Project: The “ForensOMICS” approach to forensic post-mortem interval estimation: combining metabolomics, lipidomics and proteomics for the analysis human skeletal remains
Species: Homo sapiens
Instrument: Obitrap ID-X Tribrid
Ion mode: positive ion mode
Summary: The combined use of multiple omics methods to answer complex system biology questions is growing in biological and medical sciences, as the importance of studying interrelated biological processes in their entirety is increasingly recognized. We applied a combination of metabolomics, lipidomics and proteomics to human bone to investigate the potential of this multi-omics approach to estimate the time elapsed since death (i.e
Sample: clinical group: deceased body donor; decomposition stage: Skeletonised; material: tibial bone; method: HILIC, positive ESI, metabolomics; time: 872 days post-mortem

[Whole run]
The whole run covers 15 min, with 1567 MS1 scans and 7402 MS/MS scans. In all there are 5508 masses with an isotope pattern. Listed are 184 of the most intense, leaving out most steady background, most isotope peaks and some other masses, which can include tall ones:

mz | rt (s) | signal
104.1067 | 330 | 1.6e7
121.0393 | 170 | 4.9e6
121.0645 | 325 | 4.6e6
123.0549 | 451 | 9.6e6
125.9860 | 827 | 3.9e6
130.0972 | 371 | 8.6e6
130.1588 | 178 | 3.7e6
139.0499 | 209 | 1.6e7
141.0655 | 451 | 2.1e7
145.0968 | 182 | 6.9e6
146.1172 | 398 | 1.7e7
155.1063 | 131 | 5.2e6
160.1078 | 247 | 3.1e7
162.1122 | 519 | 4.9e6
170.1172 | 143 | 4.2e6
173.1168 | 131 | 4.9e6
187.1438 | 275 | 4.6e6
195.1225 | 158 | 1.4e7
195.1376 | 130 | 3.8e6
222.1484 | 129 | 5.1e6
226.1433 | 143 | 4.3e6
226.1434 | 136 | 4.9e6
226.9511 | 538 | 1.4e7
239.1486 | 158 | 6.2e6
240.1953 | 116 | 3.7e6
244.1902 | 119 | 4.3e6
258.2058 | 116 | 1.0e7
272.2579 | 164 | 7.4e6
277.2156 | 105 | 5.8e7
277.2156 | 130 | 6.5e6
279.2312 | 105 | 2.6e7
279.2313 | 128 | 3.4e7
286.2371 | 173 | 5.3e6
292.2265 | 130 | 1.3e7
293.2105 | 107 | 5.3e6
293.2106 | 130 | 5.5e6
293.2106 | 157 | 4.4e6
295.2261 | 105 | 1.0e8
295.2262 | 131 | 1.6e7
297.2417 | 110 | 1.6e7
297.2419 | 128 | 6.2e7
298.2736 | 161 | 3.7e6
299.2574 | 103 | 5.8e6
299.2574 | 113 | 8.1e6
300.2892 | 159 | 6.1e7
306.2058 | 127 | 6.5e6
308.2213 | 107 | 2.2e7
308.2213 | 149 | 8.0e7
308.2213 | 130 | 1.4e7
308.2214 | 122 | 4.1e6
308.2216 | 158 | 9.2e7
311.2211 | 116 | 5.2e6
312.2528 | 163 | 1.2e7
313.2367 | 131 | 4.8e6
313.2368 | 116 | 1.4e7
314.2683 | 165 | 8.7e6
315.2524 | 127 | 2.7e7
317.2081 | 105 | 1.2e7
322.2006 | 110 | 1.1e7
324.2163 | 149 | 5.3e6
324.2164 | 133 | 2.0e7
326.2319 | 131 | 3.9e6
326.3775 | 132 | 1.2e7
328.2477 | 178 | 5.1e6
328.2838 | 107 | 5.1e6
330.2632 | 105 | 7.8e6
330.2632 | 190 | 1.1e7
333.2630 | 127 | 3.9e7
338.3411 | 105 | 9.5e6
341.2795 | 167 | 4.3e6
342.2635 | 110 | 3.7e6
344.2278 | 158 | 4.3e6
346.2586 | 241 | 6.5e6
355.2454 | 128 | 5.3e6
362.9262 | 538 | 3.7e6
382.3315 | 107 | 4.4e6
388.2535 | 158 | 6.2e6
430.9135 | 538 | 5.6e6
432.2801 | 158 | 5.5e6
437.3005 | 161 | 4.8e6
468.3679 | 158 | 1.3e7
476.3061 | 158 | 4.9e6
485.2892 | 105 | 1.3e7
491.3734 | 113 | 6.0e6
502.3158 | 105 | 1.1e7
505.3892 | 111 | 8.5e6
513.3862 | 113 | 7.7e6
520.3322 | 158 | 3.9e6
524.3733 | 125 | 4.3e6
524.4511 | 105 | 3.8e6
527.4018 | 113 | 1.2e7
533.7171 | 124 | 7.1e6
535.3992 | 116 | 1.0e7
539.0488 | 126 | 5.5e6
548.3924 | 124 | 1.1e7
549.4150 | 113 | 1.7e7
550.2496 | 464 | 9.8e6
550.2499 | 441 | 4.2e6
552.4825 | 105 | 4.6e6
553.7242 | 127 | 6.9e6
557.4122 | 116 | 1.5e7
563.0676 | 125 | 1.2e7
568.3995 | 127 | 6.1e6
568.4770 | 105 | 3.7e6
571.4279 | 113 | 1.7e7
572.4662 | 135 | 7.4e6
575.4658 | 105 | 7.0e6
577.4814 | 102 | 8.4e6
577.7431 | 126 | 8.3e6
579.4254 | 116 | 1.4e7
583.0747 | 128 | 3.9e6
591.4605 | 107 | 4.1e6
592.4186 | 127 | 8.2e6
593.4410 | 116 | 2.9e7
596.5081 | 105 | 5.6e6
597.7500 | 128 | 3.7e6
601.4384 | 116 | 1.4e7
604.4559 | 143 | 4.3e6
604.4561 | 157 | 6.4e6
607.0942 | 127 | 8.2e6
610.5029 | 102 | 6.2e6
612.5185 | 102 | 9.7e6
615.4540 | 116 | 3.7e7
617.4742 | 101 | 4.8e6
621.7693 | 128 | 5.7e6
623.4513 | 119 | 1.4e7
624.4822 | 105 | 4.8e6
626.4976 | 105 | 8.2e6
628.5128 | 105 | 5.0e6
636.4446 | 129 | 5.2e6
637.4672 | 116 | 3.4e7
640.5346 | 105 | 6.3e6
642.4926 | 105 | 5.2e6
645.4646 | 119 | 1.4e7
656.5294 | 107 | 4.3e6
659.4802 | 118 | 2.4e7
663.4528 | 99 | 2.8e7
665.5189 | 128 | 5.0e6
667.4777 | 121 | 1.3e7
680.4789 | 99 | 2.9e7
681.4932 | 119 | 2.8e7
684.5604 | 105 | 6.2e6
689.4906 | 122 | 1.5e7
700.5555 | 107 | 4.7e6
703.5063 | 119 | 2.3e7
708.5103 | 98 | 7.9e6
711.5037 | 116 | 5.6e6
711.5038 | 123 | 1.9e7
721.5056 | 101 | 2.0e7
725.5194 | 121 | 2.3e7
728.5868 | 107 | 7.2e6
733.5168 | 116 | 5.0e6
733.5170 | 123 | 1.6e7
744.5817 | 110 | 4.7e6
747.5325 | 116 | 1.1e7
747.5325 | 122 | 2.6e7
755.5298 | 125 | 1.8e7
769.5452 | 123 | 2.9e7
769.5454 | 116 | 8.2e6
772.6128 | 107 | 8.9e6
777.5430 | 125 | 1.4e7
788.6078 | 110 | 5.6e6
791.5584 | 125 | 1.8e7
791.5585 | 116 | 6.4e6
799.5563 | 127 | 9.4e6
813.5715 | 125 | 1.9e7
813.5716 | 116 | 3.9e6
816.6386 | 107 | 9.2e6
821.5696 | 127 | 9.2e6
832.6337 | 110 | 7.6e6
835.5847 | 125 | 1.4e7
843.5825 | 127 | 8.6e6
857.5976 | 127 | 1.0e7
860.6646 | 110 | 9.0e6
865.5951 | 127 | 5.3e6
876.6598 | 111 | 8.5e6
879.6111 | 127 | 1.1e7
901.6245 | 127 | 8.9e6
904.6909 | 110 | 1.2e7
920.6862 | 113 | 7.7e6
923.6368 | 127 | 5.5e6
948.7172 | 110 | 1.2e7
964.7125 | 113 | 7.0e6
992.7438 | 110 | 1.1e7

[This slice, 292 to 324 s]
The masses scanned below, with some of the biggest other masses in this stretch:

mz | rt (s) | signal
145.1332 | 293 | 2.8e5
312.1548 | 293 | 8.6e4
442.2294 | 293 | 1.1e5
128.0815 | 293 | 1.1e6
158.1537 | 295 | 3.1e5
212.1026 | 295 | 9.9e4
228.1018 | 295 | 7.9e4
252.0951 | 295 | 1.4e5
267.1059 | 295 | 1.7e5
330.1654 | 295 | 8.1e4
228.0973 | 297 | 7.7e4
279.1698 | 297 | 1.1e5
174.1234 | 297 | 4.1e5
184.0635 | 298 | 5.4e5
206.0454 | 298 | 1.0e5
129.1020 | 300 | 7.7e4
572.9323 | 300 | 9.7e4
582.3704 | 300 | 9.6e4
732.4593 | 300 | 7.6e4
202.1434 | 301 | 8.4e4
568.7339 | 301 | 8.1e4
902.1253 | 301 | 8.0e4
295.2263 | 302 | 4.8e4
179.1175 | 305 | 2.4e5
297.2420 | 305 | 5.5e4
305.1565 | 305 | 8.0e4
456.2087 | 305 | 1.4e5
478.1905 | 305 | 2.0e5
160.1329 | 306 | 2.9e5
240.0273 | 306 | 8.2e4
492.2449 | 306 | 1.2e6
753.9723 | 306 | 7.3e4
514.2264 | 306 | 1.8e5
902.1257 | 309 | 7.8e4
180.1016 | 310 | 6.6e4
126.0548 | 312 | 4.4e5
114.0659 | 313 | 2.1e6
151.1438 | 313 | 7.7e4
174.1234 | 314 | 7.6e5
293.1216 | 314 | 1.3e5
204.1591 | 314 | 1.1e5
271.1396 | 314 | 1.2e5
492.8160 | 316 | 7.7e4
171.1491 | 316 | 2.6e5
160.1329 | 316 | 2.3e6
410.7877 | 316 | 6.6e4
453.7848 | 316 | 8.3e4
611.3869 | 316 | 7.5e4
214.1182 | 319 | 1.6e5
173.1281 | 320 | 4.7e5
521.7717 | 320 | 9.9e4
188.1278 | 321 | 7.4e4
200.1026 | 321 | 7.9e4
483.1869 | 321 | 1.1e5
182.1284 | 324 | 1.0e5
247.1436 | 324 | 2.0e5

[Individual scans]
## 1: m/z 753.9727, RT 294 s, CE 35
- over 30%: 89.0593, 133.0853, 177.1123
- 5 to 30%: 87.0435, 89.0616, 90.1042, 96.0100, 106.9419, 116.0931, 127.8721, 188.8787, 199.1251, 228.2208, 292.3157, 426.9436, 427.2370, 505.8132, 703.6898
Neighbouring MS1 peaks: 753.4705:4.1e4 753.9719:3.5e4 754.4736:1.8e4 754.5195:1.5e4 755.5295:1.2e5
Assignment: No confident match or formula. The spectrum may be mixed.

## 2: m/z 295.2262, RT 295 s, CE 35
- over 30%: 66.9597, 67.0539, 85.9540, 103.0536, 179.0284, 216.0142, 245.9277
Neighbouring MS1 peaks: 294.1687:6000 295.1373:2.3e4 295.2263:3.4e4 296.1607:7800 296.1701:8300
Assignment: Tentative composition C18H31O3+. Some main peaks are unassigned, so the spectrum may be mixed.

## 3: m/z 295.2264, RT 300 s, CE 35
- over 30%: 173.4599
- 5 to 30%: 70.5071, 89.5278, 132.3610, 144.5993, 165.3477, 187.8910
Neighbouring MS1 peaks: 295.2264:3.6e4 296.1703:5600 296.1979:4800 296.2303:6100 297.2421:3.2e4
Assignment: Ion formula C18H31O3+; adduct and structure open. A better scan would help confirm this. Some main peaks are unassigned, so the spectrum may be mixed.

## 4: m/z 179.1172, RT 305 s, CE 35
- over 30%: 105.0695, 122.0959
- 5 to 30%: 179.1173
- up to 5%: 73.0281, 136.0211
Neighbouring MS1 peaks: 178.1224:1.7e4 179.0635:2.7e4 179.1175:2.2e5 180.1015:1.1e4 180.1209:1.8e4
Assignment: Ion formula C10H15N2O+; adduct and structure open. (p = 1.00).
Peak formulas, by exact mass:
  m/z 179.1173 C10H15N2O+ (precursor)
  m/z 122.0959 C8H12N+ loss of C2H3NO
  m/z 105.0695 C8H9+ loss of C2H6N2O

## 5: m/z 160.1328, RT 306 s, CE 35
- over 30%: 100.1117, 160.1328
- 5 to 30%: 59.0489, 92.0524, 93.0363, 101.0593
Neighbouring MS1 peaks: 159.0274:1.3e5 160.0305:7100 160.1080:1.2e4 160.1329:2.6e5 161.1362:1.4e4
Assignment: Ion formula C8H18NO2+; adduct and structure open. (p = 1.00).
Peak formulas, by exact mass:
  m/z 160.1328 C8H18NO2+ (precursor)
  m/z 101.0593 C5H9O2+ loss of C3H9N
  m/z 100.1117 C6H14N+ loss of C2H4O2
  m/z 59.0489 C3H7O+

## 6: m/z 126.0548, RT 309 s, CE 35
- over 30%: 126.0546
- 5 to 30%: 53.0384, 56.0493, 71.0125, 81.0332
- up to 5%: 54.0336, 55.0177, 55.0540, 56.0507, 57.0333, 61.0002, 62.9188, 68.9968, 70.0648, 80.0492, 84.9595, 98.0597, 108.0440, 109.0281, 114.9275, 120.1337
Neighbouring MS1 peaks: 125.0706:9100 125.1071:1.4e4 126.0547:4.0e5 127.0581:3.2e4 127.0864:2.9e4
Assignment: Ion C6H8NO2+, likely [M+H]+ of C6H7NO2; structure open. (p = 0.99).
Chance of each structure for C6H7NO2 [M+H]+:
  2-methyl-4H-1,4-oxazepin-5-one, CC1=CNC(=O)C=CO1 (6%)
  Cc1occc(=O)c1N (in silico) (4%)
  Cc1c(N)occc1=O (in silico) (3%)
  something else (87%)
Peak formulas, by exact mass:
  m/z 126.0546 C6H8NO2+ (precursor)
  m/z 109.0281 C6H5O2+ loss of NH3
  m/z 108.0440 C6H6NO+ loss of H2O
  m/z 98.0597 C5H8NO+ loss of CO
  m/z 81.0332 C5H5O+ loss of CH3NO
  m/z 80.0492 C5H6N+ loss of CH2O2
  m/z 71.0125 C3H3O2+ loss of C3H5N
  m/z 70.0648 C4H8N+ loss of C2O2
  m/z 68.9968 C3HO2+ loss of C3H7N
  m/z 57.0333 C3H5O+ loss of C3H3NO
  m/z 56.0493 C3H6N+ loss of C3H2O2
  m/z 55.0540 C4H7+ loss of C2HNO2
  m/z 55.0177 C3H3O+ loss of C3H5NO
  m/z 54.0336 C3H4N+ loss of C3H4O2
  m/z 53.0384 C4H5+ loss of C2H3NO2

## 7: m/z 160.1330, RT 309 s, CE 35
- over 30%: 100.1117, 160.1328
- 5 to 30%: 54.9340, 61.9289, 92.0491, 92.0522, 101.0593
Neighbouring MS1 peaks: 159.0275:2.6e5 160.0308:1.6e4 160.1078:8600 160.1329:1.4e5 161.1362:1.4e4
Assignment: Ion formula C8H18NO2+; adduct and structure open. (p = 0.96).
Peak formulas, by exact mass:
  m/z 160.1328 C8H18NO2+ (precursor)
  m/z 101.0593 C5H9O2+ loss of C3H9N
  m/z 100.1117 C6H14N+ loss of C2H4O2

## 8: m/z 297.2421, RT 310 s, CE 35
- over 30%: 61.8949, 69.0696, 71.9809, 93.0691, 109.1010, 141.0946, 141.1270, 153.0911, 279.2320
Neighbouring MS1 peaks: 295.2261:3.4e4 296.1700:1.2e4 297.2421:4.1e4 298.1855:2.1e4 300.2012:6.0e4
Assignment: Ion formula C18H33O3+; adduct and structure open. (p = 0.94).
Chance of each structure for C18H32O3 [M+H]+:
  Pseudopyronine b, CCCCCCCC1CC(O)=C(CCCCCC)C(=O)O1 (22%)
  something else (78%)
Peak formulas, by exact mass:
  m/z 153.0911 C9H13O2+
  m/z 141.1270 C9H17O+
  m/z 109.1010 C8H13+
  m/z 93.0691 C7H9+
  m/z 69.0696 C5H9+

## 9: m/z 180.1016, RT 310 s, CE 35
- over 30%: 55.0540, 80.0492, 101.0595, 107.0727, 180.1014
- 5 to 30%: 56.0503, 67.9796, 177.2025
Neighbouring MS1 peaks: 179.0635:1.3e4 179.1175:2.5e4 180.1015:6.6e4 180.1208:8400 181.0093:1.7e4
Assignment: Ion formula C10H14NO2+; adduct and structure open. (p = 1.00).
Chance of each structure for C10H14NO2 [M]+:
  carboxybutylpyridinium, O=C(O)CCCC[n+]1ccccc1 (21%)
  something else (79%)
Peak formulas, by exact mass:
  m/z 180.1014 C10H14NO2+ (precursor)
  m/z 107.0727 C7H9N+•
  m/z 101.0595 C5H9O2+ loss of C5H5N
  m/z 80.0492 C5H6N+
  m/z 56.0503 C3H6N+
  m/z 55.0540 C4H7+

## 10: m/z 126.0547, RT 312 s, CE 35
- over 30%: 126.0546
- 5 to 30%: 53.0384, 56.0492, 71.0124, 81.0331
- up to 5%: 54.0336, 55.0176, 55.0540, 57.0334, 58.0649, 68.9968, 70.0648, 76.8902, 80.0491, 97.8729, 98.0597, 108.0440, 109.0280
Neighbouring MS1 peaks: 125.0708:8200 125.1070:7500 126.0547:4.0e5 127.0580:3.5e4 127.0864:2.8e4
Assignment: Ion formula C6H8NO2+; adduct and structure open. (p = 1.00).
Peak formulas, by exact mass:
  m/z 126.0546 C6H8NO2+ (precursor)
  m/z 109.0280 C6H5O2+ loss of NH3
  m/z 108.0440 C6H6NO+ loss of H2O
  m/z 98.0597 C5H8NO+ loss of CO
  m/z 81.0331 C5H5O+ loss of CH3NO
  m/z 80.0491 C5H6N+ loss of CH2O2
  m/z 71.0124 C3H3O2+ loss of C3H5N
  m/z 70.0648 C4H8N+ loss of C2O2
  m/z 68.9968 C3HO2+ loss of C3H7N
  m/z 57.0334 C3H5O+ loss of C3H3NO
  m/z 56.0492 C3H6N+ loss of C3H2O2
  m/z 55.0540 C4H7+ loss of C2HNO2
  m/z 55.0176 C3H3O+ loss of C3H5NO
  m/z 54.0336 C3H4N+ loss of C3H4O2
  m/z 53.0384 C4H5+ loss of C2H3NO2

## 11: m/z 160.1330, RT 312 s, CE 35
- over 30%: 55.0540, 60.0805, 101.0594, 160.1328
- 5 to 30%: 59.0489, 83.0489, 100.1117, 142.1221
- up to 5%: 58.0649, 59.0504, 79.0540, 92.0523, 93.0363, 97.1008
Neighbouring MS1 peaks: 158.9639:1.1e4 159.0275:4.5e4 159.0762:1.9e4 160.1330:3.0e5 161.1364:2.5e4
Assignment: Ion formula C8H18NO2+; adduct and structure open. (p = 1.00).
Peak formulas, by exact mass:
  m/z 160.1328 C8H18NO2+ (precursor)
  m/z 142.1221 C8H16NO+ loss of H2O
  m/z 101.0594 C5H9O2+ loss of C3H9N
  m/z 100.1117 C6H14N+ loss of C2H4O2
  m/z 97.1008 C7H13+ loss of CH5NO2
  m/z 83.0489 C5H7O+
  m/z 79.0540 C6H7+
  m/z 60.0805 C3H10N+
  m/z 59.0489 C3H7O+
  m/z 58.0649 C3H8N+
  m/z 55.0540 C4H7+

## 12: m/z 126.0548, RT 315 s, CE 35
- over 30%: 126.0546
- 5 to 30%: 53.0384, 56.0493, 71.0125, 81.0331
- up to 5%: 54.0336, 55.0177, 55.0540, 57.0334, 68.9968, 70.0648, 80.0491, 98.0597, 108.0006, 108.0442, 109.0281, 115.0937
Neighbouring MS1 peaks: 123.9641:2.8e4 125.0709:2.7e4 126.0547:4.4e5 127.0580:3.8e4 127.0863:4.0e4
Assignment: Ion formula C6H8NO2+; adduct and structure open. (p = 1.00).
Peak formulas, by exact mass:
  m/z 126.0546 C6H8NO2+ (precursor)
  m/z 109.0281 C6H5O2+ loss of NH3
  m/z 108.0442 C6H6NO+ loss of H2O
  m/z 98.0597 C5H8NO+ loss of CO
  m/z 81.0331 C5H5O+ loss of CH3NO
  m/z 80.0491 C5H6N+ loss of CH2O2
  m/z 71.0125 C3H3O2+ loss of C3H5N
  m/z 70.0648 C4H8N+ loss of C2O2
  m/z 68.9968 C3HO2+ loss of C3H7N
  m/z 57.0334 C3H5O+ loss of C3H3NO
  m/z 56.0493 C3H6N+ loss of C3H2O2
  m/z 55.0540 C4H7+ loss of C2HNO2
  m/z 55.0177 C3H3O+ loss of C3H5NO
  m/z 54.0336 C3H4N+ loss of C3H4O2
  m/z 53.0384 C4H5+ loss of C2H3NO2

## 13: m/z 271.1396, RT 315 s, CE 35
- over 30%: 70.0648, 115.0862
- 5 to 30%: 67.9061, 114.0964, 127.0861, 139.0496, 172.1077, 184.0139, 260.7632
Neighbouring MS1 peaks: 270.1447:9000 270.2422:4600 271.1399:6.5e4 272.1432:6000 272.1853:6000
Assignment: Ion C11H19N4O4+, likely [M+H]+ of C11H18N4O4; structure open. (p = 0.96).
Chance of each structure for C11H18N4O4 [M+H]+:
  CC(=O)NCC(=O)NCC(=O)N1CCCC1C(N)=O (in silico) (19%)
  something else (81%)
Peak formulas, by exact mass:
  m/z 172.1077 C7H14N3O2+ loss of C4H5NO2
  m/z 139.0496 C6H7N2O2+
  m/z 127.0861 C6H11N2O+
  m/z 115.0862 C5H11N2O+
  m/z 70.0648 C4H8N+

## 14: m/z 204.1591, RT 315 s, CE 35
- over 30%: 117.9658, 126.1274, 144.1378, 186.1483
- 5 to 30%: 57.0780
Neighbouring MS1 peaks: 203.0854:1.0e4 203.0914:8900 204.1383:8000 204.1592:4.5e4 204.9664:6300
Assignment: Ion formula C10H22NO3+; adduct and structure open. (p = 0.99).
Peak formulas, by exact mass:
  m/z 186.1483 C10H20NO2+ loss of H2O
  m/z 144.1378 C8H18NO+ loss of C2H4O2
  m/z 126.1274 C8H16N+ loss of C2H6O3

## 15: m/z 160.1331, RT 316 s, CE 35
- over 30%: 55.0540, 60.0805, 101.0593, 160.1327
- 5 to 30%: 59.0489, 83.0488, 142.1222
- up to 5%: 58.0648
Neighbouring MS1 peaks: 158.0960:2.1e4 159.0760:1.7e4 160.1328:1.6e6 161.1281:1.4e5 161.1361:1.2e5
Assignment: Ion formula C8H18NO2+; adduct and structure open. (p = 1.00).
Peak formulas, by exact mass:
  m/z 160.1327 C8H18NO2+ (precursor)
  m/z 142.1222 C8H16NO+ loss of H2O
  m/z 101.0593 C5H9O2+ loss of C3H9N
  m/z 83.0488 C5H7O+
  m/z 60.0805 C3H10N+
  m/z 59.0489 C3H7O+
  m/z 55.0540 C4H7+

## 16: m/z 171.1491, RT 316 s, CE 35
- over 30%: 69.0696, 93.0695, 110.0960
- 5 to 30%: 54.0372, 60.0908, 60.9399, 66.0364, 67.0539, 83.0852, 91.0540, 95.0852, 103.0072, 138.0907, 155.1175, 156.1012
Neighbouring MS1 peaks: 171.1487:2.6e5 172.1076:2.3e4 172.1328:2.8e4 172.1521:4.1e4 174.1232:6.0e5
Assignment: Ion formula C9H19N2O+; adduct and structure open. (p = 0.96).
Peak formulas, by exact mass:
  m/z 155.1175 C8H15N2O+ loss of CH4
  m/z 110.0960 C7H12N+ loss of C2H7NO
  m/z 95.0852 C7H11+ loss of C2H8N2O
  m/z 93.0695 C7H9+
  m/z 91.0540 C7H7+
  m/z 83.0852 C6H11+ loss of C3H8N2O
  m/z 69.0696 C5H9+
  m/z 67.0539 C5H7+

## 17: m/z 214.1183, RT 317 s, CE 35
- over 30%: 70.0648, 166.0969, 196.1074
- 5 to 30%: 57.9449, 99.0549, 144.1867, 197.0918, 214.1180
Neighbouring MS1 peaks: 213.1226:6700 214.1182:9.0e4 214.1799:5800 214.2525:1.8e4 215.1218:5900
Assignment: Ion C9H16N3O3+, likely [M+H]+ of C9H15N3O3; structure open. (p = 0.74).
Peak formulas, by exact mass:
  m/z 214.1180 C9H16N3O3+ (precursor)
  m/z 197.0918 C9H13N2O3+ loss of NH3
  m/z 196.1074 C9H14N3O2+ loss of H2O
  m/z 166.0969 C8H12N3O+ loss of CH4O2
  m/z 99.0549 C4H7N2O+
  m/z 70.0648 C4H8N+

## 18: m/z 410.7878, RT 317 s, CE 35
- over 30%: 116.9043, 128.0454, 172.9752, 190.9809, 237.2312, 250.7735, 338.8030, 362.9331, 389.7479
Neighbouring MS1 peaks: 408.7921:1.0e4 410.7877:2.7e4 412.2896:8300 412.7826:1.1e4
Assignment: Reads as inorganic or metal-containing ion. (p = 0.65)

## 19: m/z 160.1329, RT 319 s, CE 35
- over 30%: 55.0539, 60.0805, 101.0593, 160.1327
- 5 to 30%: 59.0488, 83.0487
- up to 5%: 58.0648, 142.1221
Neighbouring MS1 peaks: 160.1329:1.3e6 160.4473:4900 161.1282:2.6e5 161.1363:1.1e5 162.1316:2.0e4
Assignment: Ion formula C8H18NO2+; adduct and structure open. (p = 1.00).
Peak formulas, by exact mass:
  m/z 160.1327 C8H18NO2+ (precursor)
  m/z 101.0593 C5H9O2+ loss of C3H9N
  m/z 83.0487 C5H7O+
  m/z 60.0805 C3H10N+
  m/z 59.0488 C3H7O+
  m/z 58.0648 C3H8N+
  m/z 55.0539 C4H7+

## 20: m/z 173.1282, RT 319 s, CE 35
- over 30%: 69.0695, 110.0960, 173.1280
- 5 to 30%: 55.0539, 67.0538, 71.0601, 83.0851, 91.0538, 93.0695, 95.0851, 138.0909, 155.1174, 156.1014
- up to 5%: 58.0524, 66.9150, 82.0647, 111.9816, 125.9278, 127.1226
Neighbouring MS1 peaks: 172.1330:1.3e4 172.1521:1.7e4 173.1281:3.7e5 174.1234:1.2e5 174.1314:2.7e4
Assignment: Ion C8H17N2O2+, likely [M+H]+ of C8H16N2O2; structure open. (p = 0.93).
Chance of each structure for C8H16N2O2 [M+H]+:
  8-amino-8-iminooctanoic acid, N=C(N)CCCCCCC(=O)O (39%)
  something else (61%)
Peak formulas, by exact mass:
  m/z 173.1280 C8H17N2O2+ (precursor)
  m/z 156.1014 C8H14NO2+ loss of NH3
  m/z 155.1174 C8H15N2O+ loss of H2O
  m/z 138.0909 C8H12NO+ loss of H2O + NH3
  m/z 127.1226 C7H15N2+ loss of CH2O2
  m/z 110.0960 C7H12N+ loss of CH5NO2
  m/z 95.0851 C7H11+ loss of CH6N2O2
  m/z 93.0695 C7H9+
  m/z 91.0538 C7H7+
  m/z 83.0851 C6H11+ loss of C2H6N2O2
  m/z 82.0647 C5H8N+ loss of C3H9NO2
  m/z 71.0601 C3H7N2+
  m/z 69.0695 C5H9+
  m/z 67.0538 C5H7+
  m/z 55.0539 C4H7+

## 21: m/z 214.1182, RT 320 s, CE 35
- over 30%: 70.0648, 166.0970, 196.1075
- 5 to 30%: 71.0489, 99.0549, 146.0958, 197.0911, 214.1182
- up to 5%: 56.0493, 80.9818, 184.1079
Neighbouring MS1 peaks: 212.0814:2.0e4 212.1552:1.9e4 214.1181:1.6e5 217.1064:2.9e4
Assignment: Ion C9H16N3O3+, likely [M+H]+ of C9H15N3O3; structure open. (p = 0.74).
Peak formulas, by exact mass:
  m/z 214.1182 C9H16N3O3+ (precursor)
  m/z 197.0911 C9H13N2O3+ loss of NH3
  m/z 196.1075 C9H14N3O2+ loss of H2O
  m/z 184.1079 C8H14N3O2+ loss of CH2O
  m/z 166.0970 C8H12N3O+ loss of CH4O2
  m/z 99.0549 C4H7N2O+
  m/z 71.0489 C4H7O+
  m/z 70.0648 C4H8N+
  m/z 56.0493 C3H6N+

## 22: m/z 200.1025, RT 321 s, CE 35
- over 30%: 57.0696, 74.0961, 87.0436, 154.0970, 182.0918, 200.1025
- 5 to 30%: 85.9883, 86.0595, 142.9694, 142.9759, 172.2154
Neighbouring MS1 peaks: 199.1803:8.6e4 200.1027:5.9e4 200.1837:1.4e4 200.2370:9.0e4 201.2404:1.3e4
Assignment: Ion formula C8H14N3O3+; adduct and structure open. (p = 0.98).
Peak formulas, by exact mass:
  m/z 200.1025 C8H14N3O3+ (precursor)
  m/z 182.0918 C8H12N3O2+ loss of H2O
  m/z 154.0970 C7H12N3O+ loss of CH2O2
  m/z 87.0436 C4H7O2+
  m/z 86.0595 C4H8NO+
  m/z 74.0961 C4H12N+
  m/z 57.0696 C4H9+

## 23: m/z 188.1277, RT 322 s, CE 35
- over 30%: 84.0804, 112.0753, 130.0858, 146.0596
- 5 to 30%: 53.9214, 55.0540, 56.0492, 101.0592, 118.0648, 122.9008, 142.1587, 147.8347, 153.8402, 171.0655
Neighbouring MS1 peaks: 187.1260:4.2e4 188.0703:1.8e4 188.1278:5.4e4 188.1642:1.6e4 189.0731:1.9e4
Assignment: Ion C9H18NO3+, likely [M+H]+ of C9H17NO3; structure open. (p = 0.82).
Peak formulas, by exact mass:
  m/z 130.0858 C6H12NO2+ loss of C3H6O
  m/z 118.0648 C8H8N+
  m/z 112.0753 C6H10NO+ loss of C3H8O2
  m/z 101.0592 C5H9O2+ loss of C4H9NO
  m/z 84.0804 C5H10N+
  m/z 56.0492 C3H6N+
  m/z 55.0540 C4H7+

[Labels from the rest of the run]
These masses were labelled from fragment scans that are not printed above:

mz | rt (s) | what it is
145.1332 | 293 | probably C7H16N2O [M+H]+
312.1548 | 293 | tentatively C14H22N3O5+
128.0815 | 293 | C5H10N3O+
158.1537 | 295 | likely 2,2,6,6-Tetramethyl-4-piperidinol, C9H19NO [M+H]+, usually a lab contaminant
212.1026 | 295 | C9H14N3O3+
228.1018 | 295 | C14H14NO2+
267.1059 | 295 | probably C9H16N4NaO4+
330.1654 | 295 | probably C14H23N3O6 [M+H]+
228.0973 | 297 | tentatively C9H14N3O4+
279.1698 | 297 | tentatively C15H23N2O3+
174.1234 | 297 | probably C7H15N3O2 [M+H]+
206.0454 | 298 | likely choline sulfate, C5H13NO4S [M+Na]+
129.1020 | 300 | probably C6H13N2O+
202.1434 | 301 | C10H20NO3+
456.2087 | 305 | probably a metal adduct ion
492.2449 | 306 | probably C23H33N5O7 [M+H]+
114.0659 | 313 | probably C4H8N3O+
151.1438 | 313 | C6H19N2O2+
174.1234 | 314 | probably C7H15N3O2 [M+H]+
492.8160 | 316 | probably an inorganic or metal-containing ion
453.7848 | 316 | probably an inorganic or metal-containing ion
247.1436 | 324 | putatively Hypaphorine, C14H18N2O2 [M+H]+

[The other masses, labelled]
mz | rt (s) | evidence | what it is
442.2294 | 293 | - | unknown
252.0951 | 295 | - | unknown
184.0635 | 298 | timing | probably [M+H]+ of the molecule that gives 206.0454 (likely choline sulfate)
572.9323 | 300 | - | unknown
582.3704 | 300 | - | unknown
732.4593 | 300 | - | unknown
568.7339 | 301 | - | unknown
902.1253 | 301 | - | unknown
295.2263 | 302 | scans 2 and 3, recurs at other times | tentatively C18H31O3+ (the spectrum may be mixed) (perhaps background, or a peak's tail)
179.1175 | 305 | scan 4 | C10H15N2O+
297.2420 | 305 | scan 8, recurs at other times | C18H33O3+ (perhaps background, or a peak's tail)
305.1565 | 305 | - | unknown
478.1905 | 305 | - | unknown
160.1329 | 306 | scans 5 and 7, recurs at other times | C8H18NO2+ (perhaps background, or a peak's tail)
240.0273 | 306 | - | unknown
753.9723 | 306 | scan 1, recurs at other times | unknown (perhaps background, or a peak's tail)
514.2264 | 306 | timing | probably [M+Na]+ of the molecule that gives 492.2449 (C23H33N5O7)
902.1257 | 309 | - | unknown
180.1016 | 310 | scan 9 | C10H14NO2+
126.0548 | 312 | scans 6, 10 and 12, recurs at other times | probably C6H7NO2 [M+H]+ (perhaps background, or a peak's tail)
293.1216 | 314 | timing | probably [M+Na]+ of the molecule that gives 271.1396 (C11H18N4O4)
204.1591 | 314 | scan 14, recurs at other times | C10H22NO3+ (perhaps background, or a peak's tail)
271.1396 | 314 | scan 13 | probably C11H18N4O4 [M+H]+
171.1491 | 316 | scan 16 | C9H19N2O+
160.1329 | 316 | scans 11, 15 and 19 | C8H18NO2+
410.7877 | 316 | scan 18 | probably an inorganic or metal-containing ion
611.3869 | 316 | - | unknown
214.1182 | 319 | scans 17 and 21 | probably C9H15N3O3 [M+H]+
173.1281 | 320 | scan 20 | probably C8H16N2O2 [M+H]+
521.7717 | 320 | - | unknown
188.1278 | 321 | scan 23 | probably C9H17NO3 [M+H]+
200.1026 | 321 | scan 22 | C8H14N3O3+
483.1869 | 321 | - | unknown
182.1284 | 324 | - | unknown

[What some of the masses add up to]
- At 298 s, 2 masses probably come from one molecule, likely choline sulfate (C5H13NO4S): 206.0454 [M+Na]+ and 184.0635 [M+H]+.
- At 306 s, 2 masses probably come from one molecule, C23H33N5O7: 492.2449 [M+H]+ and 514.2264 [M+Na]+.
- At 314 s, 2 masses probably come from one molecule, C11H18N4O4: 271.1396 [M+H]+ and 293.1216 [M+Na]+.